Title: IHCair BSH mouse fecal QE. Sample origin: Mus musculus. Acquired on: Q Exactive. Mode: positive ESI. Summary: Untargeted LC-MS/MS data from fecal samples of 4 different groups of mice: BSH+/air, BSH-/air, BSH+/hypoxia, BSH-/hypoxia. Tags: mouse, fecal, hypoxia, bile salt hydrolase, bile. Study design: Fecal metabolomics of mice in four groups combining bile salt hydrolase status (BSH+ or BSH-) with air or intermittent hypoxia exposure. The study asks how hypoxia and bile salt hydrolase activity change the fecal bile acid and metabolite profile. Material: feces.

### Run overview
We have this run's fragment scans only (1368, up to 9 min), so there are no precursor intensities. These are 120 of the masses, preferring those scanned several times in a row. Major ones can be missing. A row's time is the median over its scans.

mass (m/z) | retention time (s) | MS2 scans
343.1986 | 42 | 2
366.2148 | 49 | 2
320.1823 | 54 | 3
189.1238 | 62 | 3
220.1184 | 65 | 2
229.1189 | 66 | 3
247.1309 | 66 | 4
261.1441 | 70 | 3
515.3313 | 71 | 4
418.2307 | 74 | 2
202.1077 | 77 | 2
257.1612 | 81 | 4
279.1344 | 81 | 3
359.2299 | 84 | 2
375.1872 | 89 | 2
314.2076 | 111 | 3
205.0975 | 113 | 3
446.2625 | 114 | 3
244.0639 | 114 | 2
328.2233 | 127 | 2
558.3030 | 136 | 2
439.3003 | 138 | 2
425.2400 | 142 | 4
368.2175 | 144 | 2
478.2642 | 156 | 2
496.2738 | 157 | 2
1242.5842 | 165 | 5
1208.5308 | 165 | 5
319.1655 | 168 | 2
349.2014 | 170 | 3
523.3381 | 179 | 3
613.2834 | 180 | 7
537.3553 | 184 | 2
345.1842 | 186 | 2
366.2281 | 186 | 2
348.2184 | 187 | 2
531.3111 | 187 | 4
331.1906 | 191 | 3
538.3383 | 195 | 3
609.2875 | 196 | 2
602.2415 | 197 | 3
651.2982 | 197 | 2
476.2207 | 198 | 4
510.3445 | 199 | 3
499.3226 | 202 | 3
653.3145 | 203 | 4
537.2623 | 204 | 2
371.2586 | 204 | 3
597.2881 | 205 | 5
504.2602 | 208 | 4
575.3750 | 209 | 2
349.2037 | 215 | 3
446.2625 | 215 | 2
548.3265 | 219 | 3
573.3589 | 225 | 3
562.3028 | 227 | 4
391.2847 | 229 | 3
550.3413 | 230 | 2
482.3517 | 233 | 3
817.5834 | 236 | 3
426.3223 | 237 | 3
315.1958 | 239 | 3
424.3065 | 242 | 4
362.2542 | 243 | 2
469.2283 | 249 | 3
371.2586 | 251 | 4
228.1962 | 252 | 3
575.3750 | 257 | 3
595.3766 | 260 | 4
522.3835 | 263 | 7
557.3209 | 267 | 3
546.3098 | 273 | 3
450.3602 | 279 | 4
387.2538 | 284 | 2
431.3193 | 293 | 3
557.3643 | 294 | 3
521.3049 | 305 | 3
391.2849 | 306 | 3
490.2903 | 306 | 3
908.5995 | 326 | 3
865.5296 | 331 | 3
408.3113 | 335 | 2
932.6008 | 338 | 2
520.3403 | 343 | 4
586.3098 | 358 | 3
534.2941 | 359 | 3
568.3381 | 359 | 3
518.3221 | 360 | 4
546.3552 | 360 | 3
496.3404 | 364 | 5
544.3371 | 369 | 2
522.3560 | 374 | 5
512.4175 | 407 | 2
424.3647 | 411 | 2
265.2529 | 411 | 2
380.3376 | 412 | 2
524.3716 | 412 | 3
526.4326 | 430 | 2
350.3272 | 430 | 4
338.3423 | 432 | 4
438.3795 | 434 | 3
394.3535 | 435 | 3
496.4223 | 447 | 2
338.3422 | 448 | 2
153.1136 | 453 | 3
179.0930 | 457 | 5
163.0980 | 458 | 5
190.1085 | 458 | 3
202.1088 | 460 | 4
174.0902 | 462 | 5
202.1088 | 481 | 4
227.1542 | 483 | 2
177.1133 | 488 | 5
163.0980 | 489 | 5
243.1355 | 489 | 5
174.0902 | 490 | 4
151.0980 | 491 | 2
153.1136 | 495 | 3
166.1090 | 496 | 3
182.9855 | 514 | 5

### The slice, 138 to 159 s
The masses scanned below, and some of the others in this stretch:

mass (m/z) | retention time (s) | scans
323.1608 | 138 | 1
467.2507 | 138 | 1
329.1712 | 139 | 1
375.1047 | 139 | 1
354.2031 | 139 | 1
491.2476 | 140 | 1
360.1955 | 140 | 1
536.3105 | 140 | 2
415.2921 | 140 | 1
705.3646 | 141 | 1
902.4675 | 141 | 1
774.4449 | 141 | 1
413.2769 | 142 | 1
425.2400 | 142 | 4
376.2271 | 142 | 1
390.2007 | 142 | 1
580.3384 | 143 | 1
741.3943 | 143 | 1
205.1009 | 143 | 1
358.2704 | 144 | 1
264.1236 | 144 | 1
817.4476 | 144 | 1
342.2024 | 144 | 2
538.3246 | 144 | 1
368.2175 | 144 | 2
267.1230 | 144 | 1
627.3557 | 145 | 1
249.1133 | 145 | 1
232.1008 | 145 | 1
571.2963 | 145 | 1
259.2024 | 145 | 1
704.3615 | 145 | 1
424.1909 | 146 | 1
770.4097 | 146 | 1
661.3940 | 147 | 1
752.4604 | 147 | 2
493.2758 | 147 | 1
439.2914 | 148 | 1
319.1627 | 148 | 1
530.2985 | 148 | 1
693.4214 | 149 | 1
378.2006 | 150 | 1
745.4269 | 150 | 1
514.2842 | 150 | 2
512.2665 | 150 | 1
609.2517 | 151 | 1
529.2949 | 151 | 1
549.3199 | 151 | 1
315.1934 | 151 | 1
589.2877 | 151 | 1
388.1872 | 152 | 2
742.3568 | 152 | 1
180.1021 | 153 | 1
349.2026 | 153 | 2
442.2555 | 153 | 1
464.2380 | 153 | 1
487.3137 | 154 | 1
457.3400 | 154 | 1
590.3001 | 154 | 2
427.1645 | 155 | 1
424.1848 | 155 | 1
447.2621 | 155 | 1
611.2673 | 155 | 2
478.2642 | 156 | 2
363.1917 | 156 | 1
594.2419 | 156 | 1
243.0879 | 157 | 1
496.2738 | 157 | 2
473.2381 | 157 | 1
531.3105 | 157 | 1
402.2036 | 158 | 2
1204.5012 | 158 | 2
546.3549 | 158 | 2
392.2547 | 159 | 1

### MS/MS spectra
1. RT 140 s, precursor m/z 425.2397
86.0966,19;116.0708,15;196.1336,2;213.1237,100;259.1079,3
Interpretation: Ion formula probably C20H33N4O6+. Likely class: Polypeptides.
Fragment ions: 213.1237: C10H17N2O3+; 116.0708: C5H10NO2+; 86.0966: C5H12N+

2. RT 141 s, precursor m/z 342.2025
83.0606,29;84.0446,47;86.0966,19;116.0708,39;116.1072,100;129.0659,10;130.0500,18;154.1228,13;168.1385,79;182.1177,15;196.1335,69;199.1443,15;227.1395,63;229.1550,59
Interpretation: Likely formula C16H27N3O5 ([M+H]+, ion C16H28N3O5+).
Possible structures for C16H27N3O5 [M+H]+ (probability): CC(C)CCC(=O)NC(CCC(N)=O)C(=O)N1CCCC1C(=O)O (in silico) (0.13); something else (0.87)
Fragment ions: 229.1550: C11H21N2O3+ (C5H7NO2 lost); 227.1395: C11H19N2O3+ (C5H9NO2 lost); 199.1443: C10H19N2O2+ (C6H9NO3 lost); 196.1335: C11H18NO2+ (C5H10N2O3 lost); 182.1177: C10H16NO2+ (C6H12N2O3 lost); 168.1385: C10H18NO+ (C6H10N2O4 lost); 154.1228: C9H16NO+ (C7H12N2O4 lost); 130.0500: C5H8NO3+; 129.0659: C5H9N2O2+; 116.1072: C6H14NO+; 116.0708: C5H10NO2+; 86.0966: C5H12N+; 84.0446: C4H6NO+; 83.0606: C4H7N2+

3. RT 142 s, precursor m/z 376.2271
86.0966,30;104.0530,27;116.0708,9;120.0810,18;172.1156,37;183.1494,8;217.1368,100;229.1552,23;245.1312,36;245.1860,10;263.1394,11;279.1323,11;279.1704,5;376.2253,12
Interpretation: Likely formula C17H33N3O4S ([M+H]+, ion C17H34N3O4S+). A better scan would help confirm this.
Fragment ions: 376.2253: precursor; 279.1704: C15H23N2O3+; 245.1860: C12H25N2O3+ (C5H9NOS lost); 245.1312: C11H21N2O2S+ (C6H13NO2 lost); 229.1552: C11H21N2O3+ (C6H13NOS lost); 217.1368: C10H21N2OS+ (C7H13NO3 lost); 183.1494: C10H19N2O+ (C7H15NO3S lost); 172.1156: C9H18NS+; 120.0810: C8H10N+; 116.0708: C5H10NO2+; 104.0530: C4H10NS+; 86.0966: C5H12N+

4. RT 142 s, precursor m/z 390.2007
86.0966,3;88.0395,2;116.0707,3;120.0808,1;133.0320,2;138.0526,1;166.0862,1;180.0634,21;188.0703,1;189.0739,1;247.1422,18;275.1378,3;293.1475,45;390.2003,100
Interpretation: Likely formula C18H29N3O5 ([M+Na]+, ion C18H29N3NaO5+). Likely class: Polypeptides.
Possible structures for C18H29N3O5 [M+Na]+ (probability): CCC(C)C(NC(=O)C1CCCN1C(C)=O)C(=O)N1CCCC1C(=O)O (in silico) (0.17); CC(=O)N1CCCC1C(=O)NC(CC(C)C)C(=O)N1CCCC1C(=O)O (in silico) (0.04); something else (0.79)
Fragment ions: 390.2003: precursor; 293.1475: C13H22N2NaO4+ (C5H7NO lost); 275.1378: C13H20N2NaO3+ (C5H9NO2 lost); 247.1422: C12H20N2NaO2+ (C6H9NO3 lost); 180.0634: C7H11NNaO3+; 116.0707: C5H10NO2+; 88.0395: C3H6NO2+; 86.0966: C5H12N+

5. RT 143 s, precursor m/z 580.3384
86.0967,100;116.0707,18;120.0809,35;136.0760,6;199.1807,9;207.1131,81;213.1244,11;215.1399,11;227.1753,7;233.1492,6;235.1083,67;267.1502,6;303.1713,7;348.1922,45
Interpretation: Formula candidates: C33H46N3O6+, score 0.52. The first would be C33H45N3O6 as [M+H]+. Assuming C33H46N3O6+: assigned product ions: 348.1922 C18H26N3O4+, 303.1713 C17H23N2O3+, 267.1502 C17H19N2O+, 235.1083 C12H15N2O3+, 233.1492 C10H21N2O4+, 227.1753 C12H23N2O2+, 215.1399 C10H19N2O3+, 213.1244 C10H17N2O3+, 207.1131 C11H15N2O2+, 199.1807 C11H23N2O+, 136.0760 C8H10NO+, 120.0809 C8H10N+, 116.0707 C5H10NO2+, 86.0967 C5H12N+. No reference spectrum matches.

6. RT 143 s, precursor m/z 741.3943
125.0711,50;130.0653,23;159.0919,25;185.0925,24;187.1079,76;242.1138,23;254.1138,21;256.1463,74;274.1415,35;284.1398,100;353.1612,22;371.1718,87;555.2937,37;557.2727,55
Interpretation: Likely formula C36H52N8O9 ([M+H]+, ion C36H53N8O9+). Likely class: Polypeptides.
Possible structures for C36H52N8O9 [M+H]+ (probability): CCC(C)C(NC(=O)C(C)N)C(=O)N1CCCC1C(=O)NC(Cc1c[nH]c2ccccc12)C(=O)NC(CO)C(=O)N1CCCC1C(=O)NC(C)C(=O)O (in silico) (0.12); something else (0.88)
Fragment ions: 284.1398: C16H18N3O2+; 256.1463: C17H20O2+•; 254.1138: C11H16N3O4+; 242.1138: C10H16N3O4+; 187.1079: C8H15N2O3+; 185.0925: C8H13N2O3+; 159.0919: C10H11N2+; 130.0653: C9H8N+; 125.0711: C6H9N2O+

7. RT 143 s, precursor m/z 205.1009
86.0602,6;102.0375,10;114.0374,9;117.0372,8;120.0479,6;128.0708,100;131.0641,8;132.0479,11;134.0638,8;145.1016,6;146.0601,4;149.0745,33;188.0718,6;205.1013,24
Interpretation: Likely formula C8H16N2O2S ([M+H]+, ion C8H17N2O2S+). Likely class: Carboxylic acids and derivatives.
Possible structures for C8H16N2O2S [M+H]+ (probability): CCC(=O)NCCC(=O)NCCS (in silico) (0.10); something else (0.90)
Fragment ions: 205.1013: precursor; 149.0745: C5H13N2OS+ (C3H4O lost); 134.0638: C5H12NOS+ (C3H5NO lost); 132.0479: C5H10NOS+ (C3H7NO lost); 131.0641: C5H11N2S+ (C3H6O2 lost); 128.0708: C6H10NO2+ (C2H7NS lost); 120.0479: C4H10NOS+ (C4H7NO lost); 117.0372: C5H9OS+ (C3H8N2O lost); 114.0374: C5H8NS+ (C3H9NO2 lost); 102.0375: C4H8NS+ (C4H9NO2 lost); 86.0602: C4H8NO+ (C4H9NOS lost)

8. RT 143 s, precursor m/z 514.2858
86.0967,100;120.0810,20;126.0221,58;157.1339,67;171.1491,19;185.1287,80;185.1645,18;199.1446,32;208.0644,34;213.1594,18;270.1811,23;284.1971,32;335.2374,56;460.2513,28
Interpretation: Ion formula probably C26H44NO7S+. Likely class: Steroids and steroid derivatives.
Possible structures for C26H43NO7S [M+H]+ (probability): 7-oxo-taurodeoxycholate, CC(CCC(=O)NCCS(=O)(=O)O)C1CCC2C3C(=O)CC4CC(O)CCC4(C)C3CC(O)C12C (0.13); something else (0.87)
Fragment ions: 460.2513: C26H38NO4S+ (3 H2O lost); 335.2374: C24H31O+; 208.0644: C7H14NO4S+; 126.0221: C2H8NO3S+; 120.0810: C8H10N+; 86.0967: C5H12N+

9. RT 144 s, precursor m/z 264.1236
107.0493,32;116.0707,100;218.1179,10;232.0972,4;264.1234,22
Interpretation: Likely formula C14H17NO4 ([M+H]+, ion C14H18NO4+). Likely class: Carboxylic acids and derivatives.
Possible structures for C14H17NO4 [M+H]+ (probability): O=C(O)C1CCCN1C(=O)CCc1ccc(O)cc1 (in silico) (0.21); something else (0.79)
Fragment ions: 264.1234: precursor; 232.0972: C13H14NO3+ (CH4O lost); 218.1179: C13H16NO2+ (CH2O2 lost); 116.0707: C5H10NO2+ (C9H8O2 lost); 107.0493: C7H7O+ (C7H11NO3 lost)

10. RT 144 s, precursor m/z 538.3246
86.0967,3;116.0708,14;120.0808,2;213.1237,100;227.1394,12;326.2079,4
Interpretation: Small ions: 116.0708 C5H10NO2+. Formula: undetermined. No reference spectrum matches.

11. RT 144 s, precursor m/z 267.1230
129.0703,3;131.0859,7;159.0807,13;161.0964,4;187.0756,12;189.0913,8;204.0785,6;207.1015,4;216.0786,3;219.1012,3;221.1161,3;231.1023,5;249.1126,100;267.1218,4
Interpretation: Likely formula C14H18O5 ([M+H]+, ion C14H19O5+).
Fragment ions: 267.1218: precursor; 249.1126: C14H17O4+ (H2O lost); 231.1023: C14H15O3+ (2 H2O lost); 189.0913: C12H13O2+ (C2H6O3 lost); 187.0756: C12H11O2+; 161.0964: C11H13O+ (C3H6O4 lost); 159.0807: C11H11O+ (C3H8O4 lost); 131.0859: C10H11+ (C4H8O5 lost)

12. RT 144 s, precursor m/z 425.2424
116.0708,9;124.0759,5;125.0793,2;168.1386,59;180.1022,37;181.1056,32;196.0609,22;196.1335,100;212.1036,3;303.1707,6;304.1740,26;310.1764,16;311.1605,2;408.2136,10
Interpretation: Likely formula C20H32N4O6 ([M+H]+, ion C20H33N4O6+).
Fragment ions: 408.2136: C20H30N3O6+ (NH3 lost); 310.1764: C15H24N3O4+ (C5H9NO2 lost); 303.1707: C17H23N2O3+ (C3H10N2O3 lost); 196.1335: C11H18NO2+; 196.0609: C9H10NO4+; 180.1022: C10H14NO2+; 168.1386: C10H18NO+; 124.0759: C7H10NO+; 116.0708: C5H10NO2+

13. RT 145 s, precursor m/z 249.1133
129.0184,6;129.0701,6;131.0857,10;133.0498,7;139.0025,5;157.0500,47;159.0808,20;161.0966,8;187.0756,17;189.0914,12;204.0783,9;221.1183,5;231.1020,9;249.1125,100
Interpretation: Comes out with scan 11, and the two masses fit one molecule, C14H18O5, as [M+H]+ there and [M+H-H2O]+ here. The ion is then C14H17O4+.
Fragment ions: 249.1125: precursor; 231.1020: C14H15O3+ (H2O lost); 221.1183: C13H17O3+ (CO lost); 204.0783: C12H12O3+•; 189.0914: C12H13O2+ (C2H4O2 lost); 187.0756: C12H11O2+ (C2H6O2 lost); 161.0966: C11H13O+ (C3H4O3 lost); 159.0808: C11H11O+ (C3H6O3 lost); 157.0500: C7H9O4+ (C7H8 lost); 133.0498: C5H9O4+ (C9H8 lost); 131.0857: C10H11+ (C4H6O4 lost); 129.0701: C10H9+ (C4H8O4 lost); 129.0184: C5H5O4+ (C9H12 lost)

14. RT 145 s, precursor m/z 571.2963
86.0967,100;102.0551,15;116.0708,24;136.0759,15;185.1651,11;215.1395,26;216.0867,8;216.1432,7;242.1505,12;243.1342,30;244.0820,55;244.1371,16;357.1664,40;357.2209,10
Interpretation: Small ions: 136.0759 C8H10NO+, 116.0708 C5H10NO2+, 102.0551 C4H8NO2+, 86.0967 C5H12N+. Formula: undetermined. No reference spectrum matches.

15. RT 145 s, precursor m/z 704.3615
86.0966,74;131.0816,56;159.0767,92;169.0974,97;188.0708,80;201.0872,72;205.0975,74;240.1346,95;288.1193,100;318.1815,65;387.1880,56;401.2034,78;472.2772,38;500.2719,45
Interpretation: Likely formula C33H49N7O10 ([M+H]+, ion C33H50N7O10+).
Fragment ions: 500.2719: C22H38N5O8+; 472.2772: C21H38N5O7+; 401.2034: C17H29N4O7+; 318.1815: C17H24N3O3+; 288.1193: C11H18N3O6+; 240.1346: C11H18N3O3+; 205.0975: C11H13N2O2+; 201.0872: C8H13N2O4+; 188.0708: C11H10NO2+; 169.0974: C8H13N2O2+; 159.0767: C6H11N2O3+; 131.0816: C5H11N2O2+; 86.0966: C5H12N+

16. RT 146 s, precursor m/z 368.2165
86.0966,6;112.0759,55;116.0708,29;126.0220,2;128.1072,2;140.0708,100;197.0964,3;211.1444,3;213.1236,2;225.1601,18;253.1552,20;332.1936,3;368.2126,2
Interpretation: Appears at about the same time as scan 4, and together they fit one molecule, C18H29N3O5, as [M+Na]+ there and [M+H]+ here. That would make the ion C18H30N3O5+.
Possible structures for C18H29N3O5 [M+H]+ (probability): CCC(C)C(NC(=O)C1CCCN1C(C)=O)C(=O)N1CCCC1C(=O)O (in silico) (0.16); CC(=O)N1CCCC1C(=O)NC(CC(C)C)C(=O)N1CCCC1C(=O)O (in silico) (0.09); something else (0.75)
Fragment ions: 253.1552: C13H21N2O3+ (C5H9NO2 lost); 225.1601: C12H21N2O2+ (C6H9NO3 lost); 140.0708: C7H10NO2+; 116.0708: C5H10NO2+; 112.0759: C6H10NO+; 86.0966: C5H12N+

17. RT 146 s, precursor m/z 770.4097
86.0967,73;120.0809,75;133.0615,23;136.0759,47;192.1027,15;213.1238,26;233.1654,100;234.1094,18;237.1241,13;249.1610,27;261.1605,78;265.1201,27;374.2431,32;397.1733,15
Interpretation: Likely formula C38H55N7O10 ([M+H]+, ion C38H56N7O10+). Likely class: Carboxylic acids and derivatives.
Fragment ions: 397.1733: C17H25N4O7+; 265.1201: C14H13N6+; 261.1605: C15H21N2O2+; 249.1610: C14H21N2O2+; 237.1241: C12H17N2O3+; 233.1654: C14H21N2O+; 213.1238: C10H17N2O3+; 192.1027: C11H14NO2+; 136.0759: C8H10NO+; 133.0615: C4H9N2O3+; 120.0809: C8H10N+; 86.0967: C5H12N+

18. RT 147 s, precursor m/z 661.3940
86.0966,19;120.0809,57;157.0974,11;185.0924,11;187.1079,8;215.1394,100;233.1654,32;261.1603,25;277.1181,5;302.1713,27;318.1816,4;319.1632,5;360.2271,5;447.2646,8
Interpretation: Likely formula C33H52N6O8 ([M+H]+, ion C33H53N6O8+). Likely class: Polypeptides.
Possible structures for C33H52N6O8 [M+H]+ (probability): CC(C)CC(NC(=O)C(N)Cc1ccccc1)C(=O)NC(C(=O)NC(CO)C(=O)N1CCCC1C(=O)NC(C(=O)O)C(C)C)C(C)C (in silico) (0.09); CCC(C)C(NC(=O)C(N)Cc1ccccc1)C(=O)NC(C(=O)NC(CO)C(=O)N1CCCC1C(=O)NC(C(=O)O)C(C)C)C(C)C (in silico) (0.05); something else (0.86)
Fragment ions: 318.1816: C17H24N3O3+; 302.1713: C13H24N3O5+; 277.1181: C14H17N2O4+; 261.1603: C15H21N2O2+; 233.1654: C14H21N2O+; 215.1394: C10H19N2O3+; 187.1079: C8H15N2O3+; 185.0924: C8H13N2O3+; 157.0974: C7H13N2O2+; 120.0809: C8H10N+; 86.0966: C5H12N+

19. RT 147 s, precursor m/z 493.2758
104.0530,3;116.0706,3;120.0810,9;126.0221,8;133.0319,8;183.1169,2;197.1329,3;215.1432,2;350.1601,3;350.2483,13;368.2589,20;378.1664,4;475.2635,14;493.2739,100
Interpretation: Small ions: 120.0810 C8H10N+, 116.0706 C5H10NO2+. Formula candidates: C26H41N2O5S+, score 0.19. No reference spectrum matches.

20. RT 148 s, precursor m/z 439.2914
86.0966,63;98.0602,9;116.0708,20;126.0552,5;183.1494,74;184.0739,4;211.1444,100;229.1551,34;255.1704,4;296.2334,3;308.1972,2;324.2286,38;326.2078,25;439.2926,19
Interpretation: Likely formula C22H38N4O5 ([M+H]+, ion C22H39N4O5+). Likely class: Polypeptides.
Possible structures for C22H38N4O5 [M+H]+ (probability): CC(C)CC(N)C(=O)N1CCCC1C(=O)NC(CC(C)C)C(=O)N1CCCC1C(=O)O (in silico) (0.07); CCC(C)C(N)C(=O)N1CCCC1C(=O)NC(CC(C)C)C(=O)N1CCCC1C(=O)O (in silico) (0.04); CCC(C)C(NC(=O)C1CCCN1C(=O)C(N)CC(C)C)C(=O)N1CCCC1C(=O)O (in silico) (0.03); something else (0.86)
Fragment ions: 439.2926: precursor; 326.2078: C16H28N3O4+ (C6H11NO lost); 324.2286: C17H30N3O3+ (C5H9NO2 lost); 255.1704: C13H23N2O3+ (C9H16N2O2 lost); 229.1551: C11H21N2O3+; 211.1444: C11H19N2O2+; 183.1494: C10H19N2O+; 126.0552: C6H8NO2+; 116.0708: C5H10NO2+; 98.0602: C5H8NO+; 86.0966: C5H12N+

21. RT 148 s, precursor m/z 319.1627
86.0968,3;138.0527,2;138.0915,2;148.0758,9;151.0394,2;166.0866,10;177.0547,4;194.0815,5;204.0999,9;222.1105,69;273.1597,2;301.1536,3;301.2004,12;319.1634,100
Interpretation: Likely formula C15H24N2O4 ([M+Na]+, ion C15H24N2NaO4+).
Fragment ions: 319.1634: precursor; 222.1105: C10H17NNaO3+ (C5H7NO lost); 204.0999: C10H15NNaO2+ (C5H9NO2 lost); 194.0815: C10H12NO3+ (C5H12NNaO lost); 177.0547: C10H9O3+; 166.0866: C9H12NO2+ (C6H12NNaO2 lost); 148.0758: C9H10NO+ (C6H14NNaO3 lost); 86.0968: C5H12N+

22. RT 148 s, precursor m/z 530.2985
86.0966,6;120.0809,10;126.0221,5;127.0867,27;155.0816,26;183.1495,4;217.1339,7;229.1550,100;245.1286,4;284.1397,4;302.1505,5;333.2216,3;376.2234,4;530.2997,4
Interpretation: Likely formula C27H39N5O6 ([M+H]+, ion C27H40N5O6+). Likely class: Polypeptides.
Possible structures for C27H39N5O6 [M+H]+ (probability): CCC(C)C(NC(=O)C1CCCN1C(=O)C(Cc1ccccc1)NC(=O)C1CCCN1C(=O)CN)C(=O)O (0.49); CC(C)CC(NC(=O)C1CCCN1C(=O)C(Cc1ccccc1)NC(=O)C1CCCN1C(=O)CN)C(=O)O (0.21); something else (0.30)
Fragment ions: 530.2997: precursor; 376.2234: C20H30N3O4+ (C7H10N2O2 lost); 302.1505: C16H20N3O3+; 229.1550: C11H21N2O3+; 217.1339: C13H17N2O+; 155.0816: C7H11N2O2+; 127.0867: C6H11N2O+; 120.0809: C8H10N+; 86.0966: C5H12N+

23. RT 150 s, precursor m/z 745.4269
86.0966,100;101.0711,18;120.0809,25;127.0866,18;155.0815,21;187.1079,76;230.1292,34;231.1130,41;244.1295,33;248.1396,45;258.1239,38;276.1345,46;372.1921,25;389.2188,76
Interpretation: Ion formula probably C36H57N8O9+.
Fragment ions: 276.1345: C14H18N3O3+; 258.1239: C14H16N3O2+; 248.1396: C13H18N3O2+; 244.1295: C10H18N3O4+; 231.1130: C13H15N2O2+; 230.1292: C13H16N3O+; 187.1079: C8H15N2O3+; 155.0815: C7H11N2O2+; 127.0866: C6H11N2O+; 120.0809: C8H10N+; 101.0711: C4H9N2O+; 86.0966: C5H12N+

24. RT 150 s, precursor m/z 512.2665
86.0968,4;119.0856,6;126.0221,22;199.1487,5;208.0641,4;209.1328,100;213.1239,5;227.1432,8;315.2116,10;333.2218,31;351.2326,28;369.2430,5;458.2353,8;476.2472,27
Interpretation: Likely formula C26H41NO7S ([M+H]+, ion C26H42NO7S+). Likely class: Steroids and steroid derivatives.
Possible structures for C26H41NO7S [M+H]+ (probability): CC(CCC(=O)NCCS(=O)(=O)O)C1CCC2C3C(O)CC4=CC(=O)CCC4(C)C3CC(O)C12C (in silico) (0.11); something else (0.89)
Fragment ions: 476.2472: C26H38NO5S+ (2 H2O lost); 458.2353: C26H36NO4S+ (3 H2O lost); 369.2430: C24H33O3+; 351.2326: C24H31O2+; 333.2218: C24H29O+; 315.2116: C24H27+; 227.1432: C16H19O+; 209.1328: C16H17+; 208.0641: C7H14NO4S+; 199.1487: C15H19+; 126.0221: C2H8NO3S+; 119.0856: C9H11+; 86.0968: C5H12N+

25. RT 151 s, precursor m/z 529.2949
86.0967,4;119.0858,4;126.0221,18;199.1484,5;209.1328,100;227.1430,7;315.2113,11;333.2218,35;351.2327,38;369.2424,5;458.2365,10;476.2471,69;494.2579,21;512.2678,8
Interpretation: Appears at about the same time as scan 24, and the two masses fit one molecule, C26H41NO7S, as [M+H]+ there and [M+NH4]+ here. The ion is then C26H45N2O7S+.
Possible structures for C26H41NO7S [M+NH4]+ (probability): CC(CCC(=O)NCCS(=O)(=O)O)C1CCC2C3C(=O)CC4CC(=O)CCC4(C)C3CC(O)C12C (in silico) (0.13); something else (0.87)
Fragment ions: 512.2678: C26H42NO7S+ (NH3 lost); 494.2579: C26H40NO6S+ (H2O + NH3 lost); 476.2471: C26H38NO5S+ (2 H2O + NH3 lost); 458.2365: C26H36NO4S+; 227.1430: C16H19O+; 199.1484: C15H19+; 126.0221: C2H8NO3S+; 119.0858: C9H11+; 86.0967: C5H12N+

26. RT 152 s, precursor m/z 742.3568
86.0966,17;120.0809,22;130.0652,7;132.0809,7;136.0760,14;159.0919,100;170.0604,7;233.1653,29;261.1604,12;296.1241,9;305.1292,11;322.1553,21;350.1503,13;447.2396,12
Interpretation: Likely formula C39H47N7O8 ([M+H]+, ion C39H48N7O8+).
Fragment ions: 350.1503: C20H20N3O3+; 322.1553: C19H20N3O2+; 305.1292: C19H17N2O2+; 296.1241: C13H18N3O5+; 261.1604: C15H21N2O2+; 233.1653: C14H21N2O+; 170.0604: C11H8NO+; 159.0919: C10H11N2+; 136.0760: C8H10NO+; 132.0809: C9H10N+; 130.0652: C9H8N+; 120.0809: C8H10N+; 86.0966: C5H12N+

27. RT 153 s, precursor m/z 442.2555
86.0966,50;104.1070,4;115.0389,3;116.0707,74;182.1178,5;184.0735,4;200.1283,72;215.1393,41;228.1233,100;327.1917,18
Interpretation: Likely formula C21H35N3O7 ([M+H]+, ion C21H36N3O7+). Likely class: Carboxylic acids and derivatives.
Possible structures for C21H35N3O7 [M+H]+ (probability): CC(C)CC(NC(=O)CCCC(=O)O)C(=O)NC(C(=O)N1CCCC1C(=O)O)C(C)C (in silico) (0.07); CCC(C)C(NC(=O)CCCC(=O)O)C(=O)NC(C(=O)N1CCCC1C(=O)O)C(C)C (in silico) (0.04); COC(=O)CCC(=O)NC(CC(C)C)C(=O)NC(C(=O)N1CCCC1C(=O)O)C(C)C (0.04); something else (0.85)
Fragment ions: 327.1917: C16H27N2O5+ (C5H9NO2 lost); 228.1233: C11H18NO4+; 215.1393: C10H19N2O3+; 200.1283: C10H18NO3+; 182.1178: C10H16NO2+; 116.0707: C5H10NO2+; 104.1070: C5H14NO+; 86.0966: C5H12N+

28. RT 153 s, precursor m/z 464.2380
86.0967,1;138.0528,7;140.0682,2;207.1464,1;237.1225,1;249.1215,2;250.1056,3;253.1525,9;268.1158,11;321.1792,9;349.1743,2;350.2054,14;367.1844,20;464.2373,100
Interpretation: Elutes with scan 27, and the two masses fit one molecule, C21H35N3O7, as [M+H]+ there and [M+Na]+ here. The ion is then C21H35N3NaO7+.
Possible structures for C21H35N3O7 [M+Na]+ (probability): CC(C)CC(NC(=O)CCCC(=O)O)C(=O)NC(C(=O)N1CCCC1C(=O)O)C(C)C (in silico) (0.17); COC(=O)CCC(=O)NC(CC(C)C)C(=O)NC(C(=O)N1CCCC1C(=O)O)C(C)C (0.04); CCC(C)C(NC(=O)CCCC(=O)O)C(=O)NC(C(=O)N1CCCC1C(=O)O)C(C)C (in silico) (0.03); something else (0.76)
Fragment ions: 464.2373: precursor; 367.1844: C16H28N2NaO6+ (C5H7NO lost); 350.2054: C16H29N3NaO4+ (C5H6O3 lost); 349.1743: C16H26N2NaO5+ (C5H9NO2 lost); 321.1792: C15H26N2NaO4+ (C6H9NO3 lost); 268.1158: C11H19NNaO5+ (C10H16N2O2 lost); 253.1525: C11H22N2NaO3+; 250.1056: C11H17NNaO4+; 249.1215: C11H18N2NaO3+; 237.1225: C10H18N2NaO3+; 207.1464: C10H20N2NaO+; 140.0682: C5H11NNaO2+; 138.0528: C5H9NNaO2+; 86.0967: C5H12N+

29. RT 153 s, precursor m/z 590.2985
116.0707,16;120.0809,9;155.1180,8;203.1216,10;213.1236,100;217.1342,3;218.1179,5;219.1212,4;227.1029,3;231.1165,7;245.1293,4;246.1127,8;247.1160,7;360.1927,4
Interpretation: Likely formula C29H43N5O6S ([M+H]+, ion C29H44N5O6S+). Likely class: Polypeptides.
Possible structures for C29H43N5O6S [M+H]+ (probability): CSCCC(NC(=O)C(N)C(C)C)C(=O)NC(Cc1ccccc1)C(=O)N1CCCC1C(=O)N1CCCC1C(=O)O (in silico) (0.20); something else (0.80)
Fragment ions: 247.1160: C15H19OS+; 246.1127: C14H16NO3+; 245.1293: C14H17N2O2+; 218.1179: C13H16NO2+; 213.1236: C10H17N2O3+; 203.1216: C9H19N2OS+; 155.1180: C8H15N2O+; 120.0809: C8H10N+; 116.0707: C5H10NO2+

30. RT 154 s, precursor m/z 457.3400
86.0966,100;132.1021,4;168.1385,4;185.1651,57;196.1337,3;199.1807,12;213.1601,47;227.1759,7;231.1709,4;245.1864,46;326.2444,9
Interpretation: Likely formula C23H44N4O5 ([M+H]+, ion C23H45N4O5+).
Fragment ions: 326.2444: C17H32N3O3+ (C6H13NO2 lost); 245.1864: C12H25N2O3+; 227.1759: C12H23N2O2+; 213.1601: C11H21N2O2+; 199.1807: C11H23N2O+; 185.1651: C10H21N2O+; 86.0966: C5H12N+

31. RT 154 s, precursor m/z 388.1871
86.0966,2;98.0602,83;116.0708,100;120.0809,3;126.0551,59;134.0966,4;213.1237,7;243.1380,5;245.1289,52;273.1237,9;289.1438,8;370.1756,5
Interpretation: Likely formula C20H25N3O5 ([M+H]+, ion C20H26N3O5+). Likely class: Carboxylic acids and derivatives.
Possible structures for C20H25N3O5 [M+H]+ (probability): O=CN1CCCC1C(=O)NC(Cc1ccccc1)C(=O)N1CCCC1C(=O)O (in silico) (0.20); O=C1CCN(C(=O)NC(Cc2ccccc2)C(=O)N2CCCC2C(=O)O)CC1 (0.03); something else (0.77)
Fragment ions: 370.1756: C20H24N3O4+ (H2O lost); 289.1438: C17H21O4+ (C3H5N3O lost); 273.1237: C15H17N2O3+ (C5H9NO2 lost); 245.1289: C14H17N2O2+ (C6H9NO3 lost); 243.1380: C16H19O2+ (C4H7N3O3 lost); 213.1237: C10H17N2O3+ (C10H9NO2 lost); 126.0551: C6H8NO2+; 116.0708: C5H10NO2+; 98.0602: C5H8NO+

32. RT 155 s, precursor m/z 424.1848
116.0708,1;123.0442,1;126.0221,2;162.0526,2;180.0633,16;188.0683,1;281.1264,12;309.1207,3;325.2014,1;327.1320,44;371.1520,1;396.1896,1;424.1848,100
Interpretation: Likely formula C21H27N3O5 ([M+Na]+, ion C21H27N3NaO5+).
Possible structures for C21H27N3O5 [M+Na]+ (probability): CC(=O)N1CCCC1C(=O)NC(Cc1ccccc1)C(=O)N1CCCC1C(=O)O (in silico) (0.21); something else (0.79)
Fragment ions: 424.1848: precursor; 327.1320: C16H20N2NaO4+ (C5H7NO lost); 309.1207: C16H18N2NaO3+ (C5H9NO2 lost); 281.1264: C15H18N2NaO2+ (C6H9NO3 lost); 180.0633: C7H11NNaO3+; 162.0526: C7H9NNaO2+

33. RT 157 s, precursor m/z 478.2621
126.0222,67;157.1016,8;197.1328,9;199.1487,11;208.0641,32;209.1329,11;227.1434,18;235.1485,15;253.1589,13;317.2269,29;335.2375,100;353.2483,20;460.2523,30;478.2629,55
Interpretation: Ion formula C26H40NO5S+; adduct and structure open. Likely class: Steroids and steroid derivatives.
Fragment ions: 478.2629: precursor; 460.2523: C26H38NO4S+ (H2O lost); 353.2483: C24H33O2+ (C2H7NO3S lost); 335.2375: C24H31O+; 317.2269: C24H29+; 253.1589: C18H21O+; 235.1485: C18H19+; 227.1434: C16H19O+; 209.1329: C16H17+; 208.0641: C7H14NO4S+; 199.1487: C15H19+; 197.1328: C15H17+; 157.1016: C12H13+; 126.0222: C2H8NO3S+

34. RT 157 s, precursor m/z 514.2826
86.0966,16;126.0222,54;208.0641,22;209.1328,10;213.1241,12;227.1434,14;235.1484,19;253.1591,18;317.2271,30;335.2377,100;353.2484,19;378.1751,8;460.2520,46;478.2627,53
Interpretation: Ion formula C26H44NO7S+; adduct and structure open. Likely class: Steroids and steroid derivatives.
Fragment ions: 478.2627: C26H40NO5S+ (2 H2O lost); 460.2520: C26H38NO4S+ (3 H2O lost); 353.2484: C24H33O2+; 335.2377: C24H31O+; 317.2271: C24H29+; 253.1591: C18H21O+; 235.1484: C18H19+; 227.1434: C16H19O+; 209.1328: C16H17+; 208.0641: C7H14NO4S+; 126.0222: C2H8NO3S+; 86.0966: C5H12N+

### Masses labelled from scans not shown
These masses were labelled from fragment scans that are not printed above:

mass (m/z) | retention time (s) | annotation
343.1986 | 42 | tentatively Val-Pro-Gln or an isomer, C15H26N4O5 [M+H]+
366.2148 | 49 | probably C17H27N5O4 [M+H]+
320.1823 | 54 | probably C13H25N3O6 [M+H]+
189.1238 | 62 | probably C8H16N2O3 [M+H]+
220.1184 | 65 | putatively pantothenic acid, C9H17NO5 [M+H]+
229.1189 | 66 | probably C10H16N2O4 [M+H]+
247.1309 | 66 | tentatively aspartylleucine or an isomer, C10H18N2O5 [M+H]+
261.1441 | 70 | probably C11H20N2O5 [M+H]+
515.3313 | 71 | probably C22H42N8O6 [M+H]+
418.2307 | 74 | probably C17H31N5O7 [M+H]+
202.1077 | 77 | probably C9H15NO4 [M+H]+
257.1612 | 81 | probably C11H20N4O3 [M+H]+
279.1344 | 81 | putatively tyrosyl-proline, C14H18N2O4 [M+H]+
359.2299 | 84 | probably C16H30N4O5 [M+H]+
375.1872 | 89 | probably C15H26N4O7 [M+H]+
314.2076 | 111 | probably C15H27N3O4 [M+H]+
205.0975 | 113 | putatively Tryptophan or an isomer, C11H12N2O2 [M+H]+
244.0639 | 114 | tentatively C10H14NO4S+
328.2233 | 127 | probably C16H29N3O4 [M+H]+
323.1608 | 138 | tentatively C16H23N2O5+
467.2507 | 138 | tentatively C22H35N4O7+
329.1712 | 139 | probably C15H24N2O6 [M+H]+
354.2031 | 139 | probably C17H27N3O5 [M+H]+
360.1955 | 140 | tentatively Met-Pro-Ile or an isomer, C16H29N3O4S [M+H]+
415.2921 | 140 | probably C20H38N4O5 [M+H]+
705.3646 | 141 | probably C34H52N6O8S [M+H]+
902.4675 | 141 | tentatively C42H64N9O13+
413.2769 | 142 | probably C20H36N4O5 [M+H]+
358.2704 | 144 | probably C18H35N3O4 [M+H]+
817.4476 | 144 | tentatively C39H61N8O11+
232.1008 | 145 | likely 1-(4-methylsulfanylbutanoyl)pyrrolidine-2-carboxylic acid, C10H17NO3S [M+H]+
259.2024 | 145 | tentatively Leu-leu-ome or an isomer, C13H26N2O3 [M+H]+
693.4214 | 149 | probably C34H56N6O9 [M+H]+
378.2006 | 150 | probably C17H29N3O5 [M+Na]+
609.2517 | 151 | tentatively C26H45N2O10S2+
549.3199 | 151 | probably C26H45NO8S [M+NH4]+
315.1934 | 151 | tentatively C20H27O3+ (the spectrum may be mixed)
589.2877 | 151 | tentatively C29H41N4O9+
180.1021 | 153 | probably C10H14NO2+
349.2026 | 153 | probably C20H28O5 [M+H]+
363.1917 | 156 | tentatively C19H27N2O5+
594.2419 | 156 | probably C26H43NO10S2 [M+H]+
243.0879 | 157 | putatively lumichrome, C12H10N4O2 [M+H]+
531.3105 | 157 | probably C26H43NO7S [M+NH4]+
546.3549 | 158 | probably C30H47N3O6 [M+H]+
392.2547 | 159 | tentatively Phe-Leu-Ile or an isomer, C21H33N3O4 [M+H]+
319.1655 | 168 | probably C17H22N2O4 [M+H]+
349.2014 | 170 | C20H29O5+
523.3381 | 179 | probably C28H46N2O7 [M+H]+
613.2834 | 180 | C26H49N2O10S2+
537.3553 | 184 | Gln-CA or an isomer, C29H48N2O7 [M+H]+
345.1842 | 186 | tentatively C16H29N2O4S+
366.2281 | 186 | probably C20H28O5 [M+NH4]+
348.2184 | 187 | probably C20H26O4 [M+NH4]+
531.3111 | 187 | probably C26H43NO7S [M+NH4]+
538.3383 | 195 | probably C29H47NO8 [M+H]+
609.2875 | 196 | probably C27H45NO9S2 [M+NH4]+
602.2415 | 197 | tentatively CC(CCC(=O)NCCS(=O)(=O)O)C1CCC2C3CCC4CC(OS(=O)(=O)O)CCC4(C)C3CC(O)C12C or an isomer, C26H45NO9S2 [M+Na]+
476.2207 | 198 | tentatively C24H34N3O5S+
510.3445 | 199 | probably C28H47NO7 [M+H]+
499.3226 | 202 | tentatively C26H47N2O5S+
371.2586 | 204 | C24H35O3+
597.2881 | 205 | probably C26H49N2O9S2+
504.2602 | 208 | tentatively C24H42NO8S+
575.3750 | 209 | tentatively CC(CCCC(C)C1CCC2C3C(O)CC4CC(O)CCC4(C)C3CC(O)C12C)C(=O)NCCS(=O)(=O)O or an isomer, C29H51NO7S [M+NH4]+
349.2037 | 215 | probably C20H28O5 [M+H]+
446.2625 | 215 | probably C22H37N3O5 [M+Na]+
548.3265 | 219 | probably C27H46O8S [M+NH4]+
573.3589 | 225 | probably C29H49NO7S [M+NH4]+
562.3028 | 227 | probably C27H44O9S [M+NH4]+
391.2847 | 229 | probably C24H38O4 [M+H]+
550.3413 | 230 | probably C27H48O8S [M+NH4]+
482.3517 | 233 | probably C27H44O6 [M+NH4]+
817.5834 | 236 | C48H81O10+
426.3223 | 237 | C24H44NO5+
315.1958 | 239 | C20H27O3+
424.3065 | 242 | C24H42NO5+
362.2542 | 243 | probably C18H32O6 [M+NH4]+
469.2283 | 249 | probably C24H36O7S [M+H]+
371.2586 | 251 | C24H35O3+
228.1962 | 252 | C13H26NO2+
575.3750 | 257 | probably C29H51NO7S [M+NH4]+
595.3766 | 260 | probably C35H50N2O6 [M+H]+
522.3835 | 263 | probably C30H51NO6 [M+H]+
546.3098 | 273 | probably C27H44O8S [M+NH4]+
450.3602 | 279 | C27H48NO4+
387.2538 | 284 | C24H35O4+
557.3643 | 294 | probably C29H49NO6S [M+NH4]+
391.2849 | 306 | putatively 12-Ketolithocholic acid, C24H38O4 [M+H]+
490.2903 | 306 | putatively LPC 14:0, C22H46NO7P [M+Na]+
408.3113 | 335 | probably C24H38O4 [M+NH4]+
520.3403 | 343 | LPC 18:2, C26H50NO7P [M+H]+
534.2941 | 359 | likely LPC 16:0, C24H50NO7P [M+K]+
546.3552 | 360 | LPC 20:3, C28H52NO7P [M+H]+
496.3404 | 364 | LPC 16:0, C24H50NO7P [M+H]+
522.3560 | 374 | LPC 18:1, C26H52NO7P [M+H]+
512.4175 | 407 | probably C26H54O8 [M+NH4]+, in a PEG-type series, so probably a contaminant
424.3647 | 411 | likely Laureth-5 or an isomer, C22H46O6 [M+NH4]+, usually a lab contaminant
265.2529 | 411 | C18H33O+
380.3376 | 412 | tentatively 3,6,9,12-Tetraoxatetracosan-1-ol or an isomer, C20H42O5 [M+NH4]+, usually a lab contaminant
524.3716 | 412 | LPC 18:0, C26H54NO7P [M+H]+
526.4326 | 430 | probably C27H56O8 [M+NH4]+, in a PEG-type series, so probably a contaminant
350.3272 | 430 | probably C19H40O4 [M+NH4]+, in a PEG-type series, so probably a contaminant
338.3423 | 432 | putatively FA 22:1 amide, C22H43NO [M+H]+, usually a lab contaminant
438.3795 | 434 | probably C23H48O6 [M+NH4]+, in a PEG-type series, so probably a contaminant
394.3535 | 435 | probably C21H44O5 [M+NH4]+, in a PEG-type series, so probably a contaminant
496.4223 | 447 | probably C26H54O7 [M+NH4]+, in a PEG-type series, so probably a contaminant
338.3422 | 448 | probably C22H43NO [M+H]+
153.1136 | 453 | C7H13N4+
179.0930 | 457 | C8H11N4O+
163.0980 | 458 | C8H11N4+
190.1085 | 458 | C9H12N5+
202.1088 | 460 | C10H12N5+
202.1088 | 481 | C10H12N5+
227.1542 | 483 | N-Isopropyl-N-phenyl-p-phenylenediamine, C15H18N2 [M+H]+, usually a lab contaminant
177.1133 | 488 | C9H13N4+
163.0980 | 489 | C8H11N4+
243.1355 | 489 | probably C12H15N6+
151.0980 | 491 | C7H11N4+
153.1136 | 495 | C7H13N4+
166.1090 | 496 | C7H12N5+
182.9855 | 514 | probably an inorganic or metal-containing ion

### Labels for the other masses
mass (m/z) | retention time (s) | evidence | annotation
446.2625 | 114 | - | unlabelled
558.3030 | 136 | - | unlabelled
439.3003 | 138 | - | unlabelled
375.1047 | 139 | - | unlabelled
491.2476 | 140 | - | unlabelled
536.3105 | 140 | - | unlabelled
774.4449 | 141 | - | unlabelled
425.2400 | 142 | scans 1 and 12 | probably C20H32N4O6 [M+H]+
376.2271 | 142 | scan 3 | probably C17H33N3O4S [M+H]+
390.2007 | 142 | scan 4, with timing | probably [M+Na]+ of the molecule that gives 368.2175 (C18H29N3O5)
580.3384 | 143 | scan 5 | unlabelled
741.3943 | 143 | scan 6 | probably C36H52N8O9 [M+H]+
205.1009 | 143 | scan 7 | probably C8H16N2O2S [M+H]+
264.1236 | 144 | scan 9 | probably C14H17NO4 [M+H]+
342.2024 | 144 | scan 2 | probably C16H27N3O5 [M+H]+
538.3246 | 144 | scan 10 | unlabelled
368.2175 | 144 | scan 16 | probably C18H29N3O5 [M+H]+
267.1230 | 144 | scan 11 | probably C14H18O5 [M+H]+
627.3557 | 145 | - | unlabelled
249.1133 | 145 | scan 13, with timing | probably [M+H-H2O]+ of the molecule that gives 267.1230 (C14H18O5)
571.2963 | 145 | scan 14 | unlabelled
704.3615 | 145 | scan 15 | probably C33H49N7O10 [M+H]+
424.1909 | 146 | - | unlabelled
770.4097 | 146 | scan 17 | probably C38H55N7O10 [M+H]+
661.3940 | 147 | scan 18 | probably C33H52N6O8 [M+H]+
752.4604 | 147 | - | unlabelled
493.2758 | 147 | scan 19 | unlabelled
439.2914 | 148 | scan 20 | probably C22H38N4O5 [M+H]+
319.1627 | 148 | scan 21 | probably C15H24N2O4 [M+Na]+
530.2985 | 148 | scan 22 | probably C27H39N5O6 [M+H]+
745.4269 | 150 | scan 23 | tentatively C36H57N8O9+
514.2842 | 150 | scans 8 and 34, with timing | probably [M+H-H2O]+ of the molecule that gives 549.3199 (C26H45NO8S)
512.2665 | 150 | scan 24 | probably C26H41NO7S [M+H]+
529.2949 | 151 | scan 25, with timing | probably [M+NH4]+ of the molecule that gives 512.2665 (C26H41NO7S)
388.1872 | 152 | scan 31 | probably C20H25N3O5 [M+H]+
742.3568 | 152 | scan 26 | probably C39H47N7O8 [M+H]+
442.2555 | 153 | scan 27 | probably C21H35N3O7 [M+H]+
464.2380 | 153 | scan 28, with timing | probably [M+Na]+ of the molecule that gives 442.2555 (C21H35N3O7)
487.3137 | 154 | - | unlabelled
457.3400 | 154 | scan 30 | probably C23H44N4O5 [M+H]+
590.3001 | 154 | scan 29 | probably C29H43N5O6S [M+H]+
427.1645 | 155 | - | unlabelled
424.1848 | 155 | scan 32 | probably C21H27N3O5 [M+Na]+
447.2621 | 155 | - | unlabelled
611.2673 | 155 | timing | probably [M+NH4]+ of the molecule that gives 594.2419 (C26H43NO10S2)
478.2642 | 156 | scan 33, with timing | probably [M+H-2H2O]+ of the molecule that gives 531.3105 (C26H43NO7S)
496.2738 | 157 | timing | probably [M+H-H2O]+ of the molecule that gives 531.3105 (C26H43NO7S)
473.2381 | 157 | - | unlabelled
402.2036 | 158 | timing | probably [M+H]+ of the molecule that gives 424.1848 (C21H27N3O5)
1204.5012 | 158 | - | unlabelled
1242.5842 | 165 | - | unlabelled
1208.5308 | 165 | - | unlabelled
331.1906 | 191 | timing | probably [M+H-H2O]+ of the molecule that gives 366.2281 (C20H28O5)
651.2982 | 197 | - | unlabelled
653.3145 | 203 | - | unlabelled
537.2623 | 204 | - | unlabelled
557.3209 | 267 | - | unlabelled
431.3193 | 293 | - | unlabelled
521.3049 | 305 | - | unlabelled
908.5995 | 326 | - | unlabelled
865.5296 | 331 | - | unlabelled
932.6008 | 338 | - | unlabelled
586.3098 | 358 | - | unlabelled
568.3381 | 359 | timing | probably [M+Na]+ of the molecule that gives 546.3552 (LPC 20:3)
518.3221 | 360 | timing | probably [M+Na]+ of the molecule that gives 496.3404 (LPC 16:0)
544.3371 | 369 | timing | probably [M+Na]+ of the molecule that gives 522.3560 (LPC 18:1)
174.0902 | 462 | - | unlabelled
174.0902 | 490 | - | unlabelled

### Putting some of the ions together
- At 144 s, 2 masses probably come from one molecule, C18H29N3O5: 368.2175 [M+H]+ and 390.2007 [M+Na]+.
- At 144 s, 2 masses probably come from one molecule, C14H18O5: 267.1230 [M+H]+ and 249.1133 [M+H-H2O]+.
- At 150 s, 2 masses probably come from one molecule, C26H41NO7S: 512.2665 [M+H]+ and 529.2949 [M+NH4]+.
- At 151 s, 2 masses probably come from one molecule, C26H45NO8S: 549.3199 [M+NH4]+ and 514.2842 [M+H-H2O]+.
- At 153 s, 2 masses probably come from one molecule, C21H35N3O7: 442.2555 [M+H]+ and 464.2380 [M+Na]+.
- At 155 s, 2 masses probably come from one molecule, C21H27N3O5: 424.1848 [M+Na]+ and 402.2036 [M+H]+.
- At 156 s, 2 masses probably come from one molecule, C26H43NO10S2: 594.2419 [M+H]+ and 611.2673 [M+NH4]+.
- At 157 s, 3 masses probably come from one molecule, C26H43NO7S: 531.3105 [M+NH4]+, 496.2738 [M+H-H2O]+ and 478.2642 [M+H-2H2O]+.
- At 186 s, 2 masses probably come from one molecule, C20H28O5: 366.2281 [M+NH4]+ and 331.1906 [M+H-H2O]+.
- At 360 s, 2 masses probably come from one molecule, LPC 20:3 (C28H52NO7P): 546.3552 [M+H]+ and 568.3381 [M+Na]+.
- At 364 s, 2 masses probably come from one molecule, LPC 16:0 (C24H50NO7P): 496.3404 [M+H]+ and 518.3221 [M+Na]+.
- At 374 s, 2 masses probably come from one molecule, LPC 18:1 (C26H52NO7P): 522.3560 [M+H]+ and 544.3371 [M+Na]+.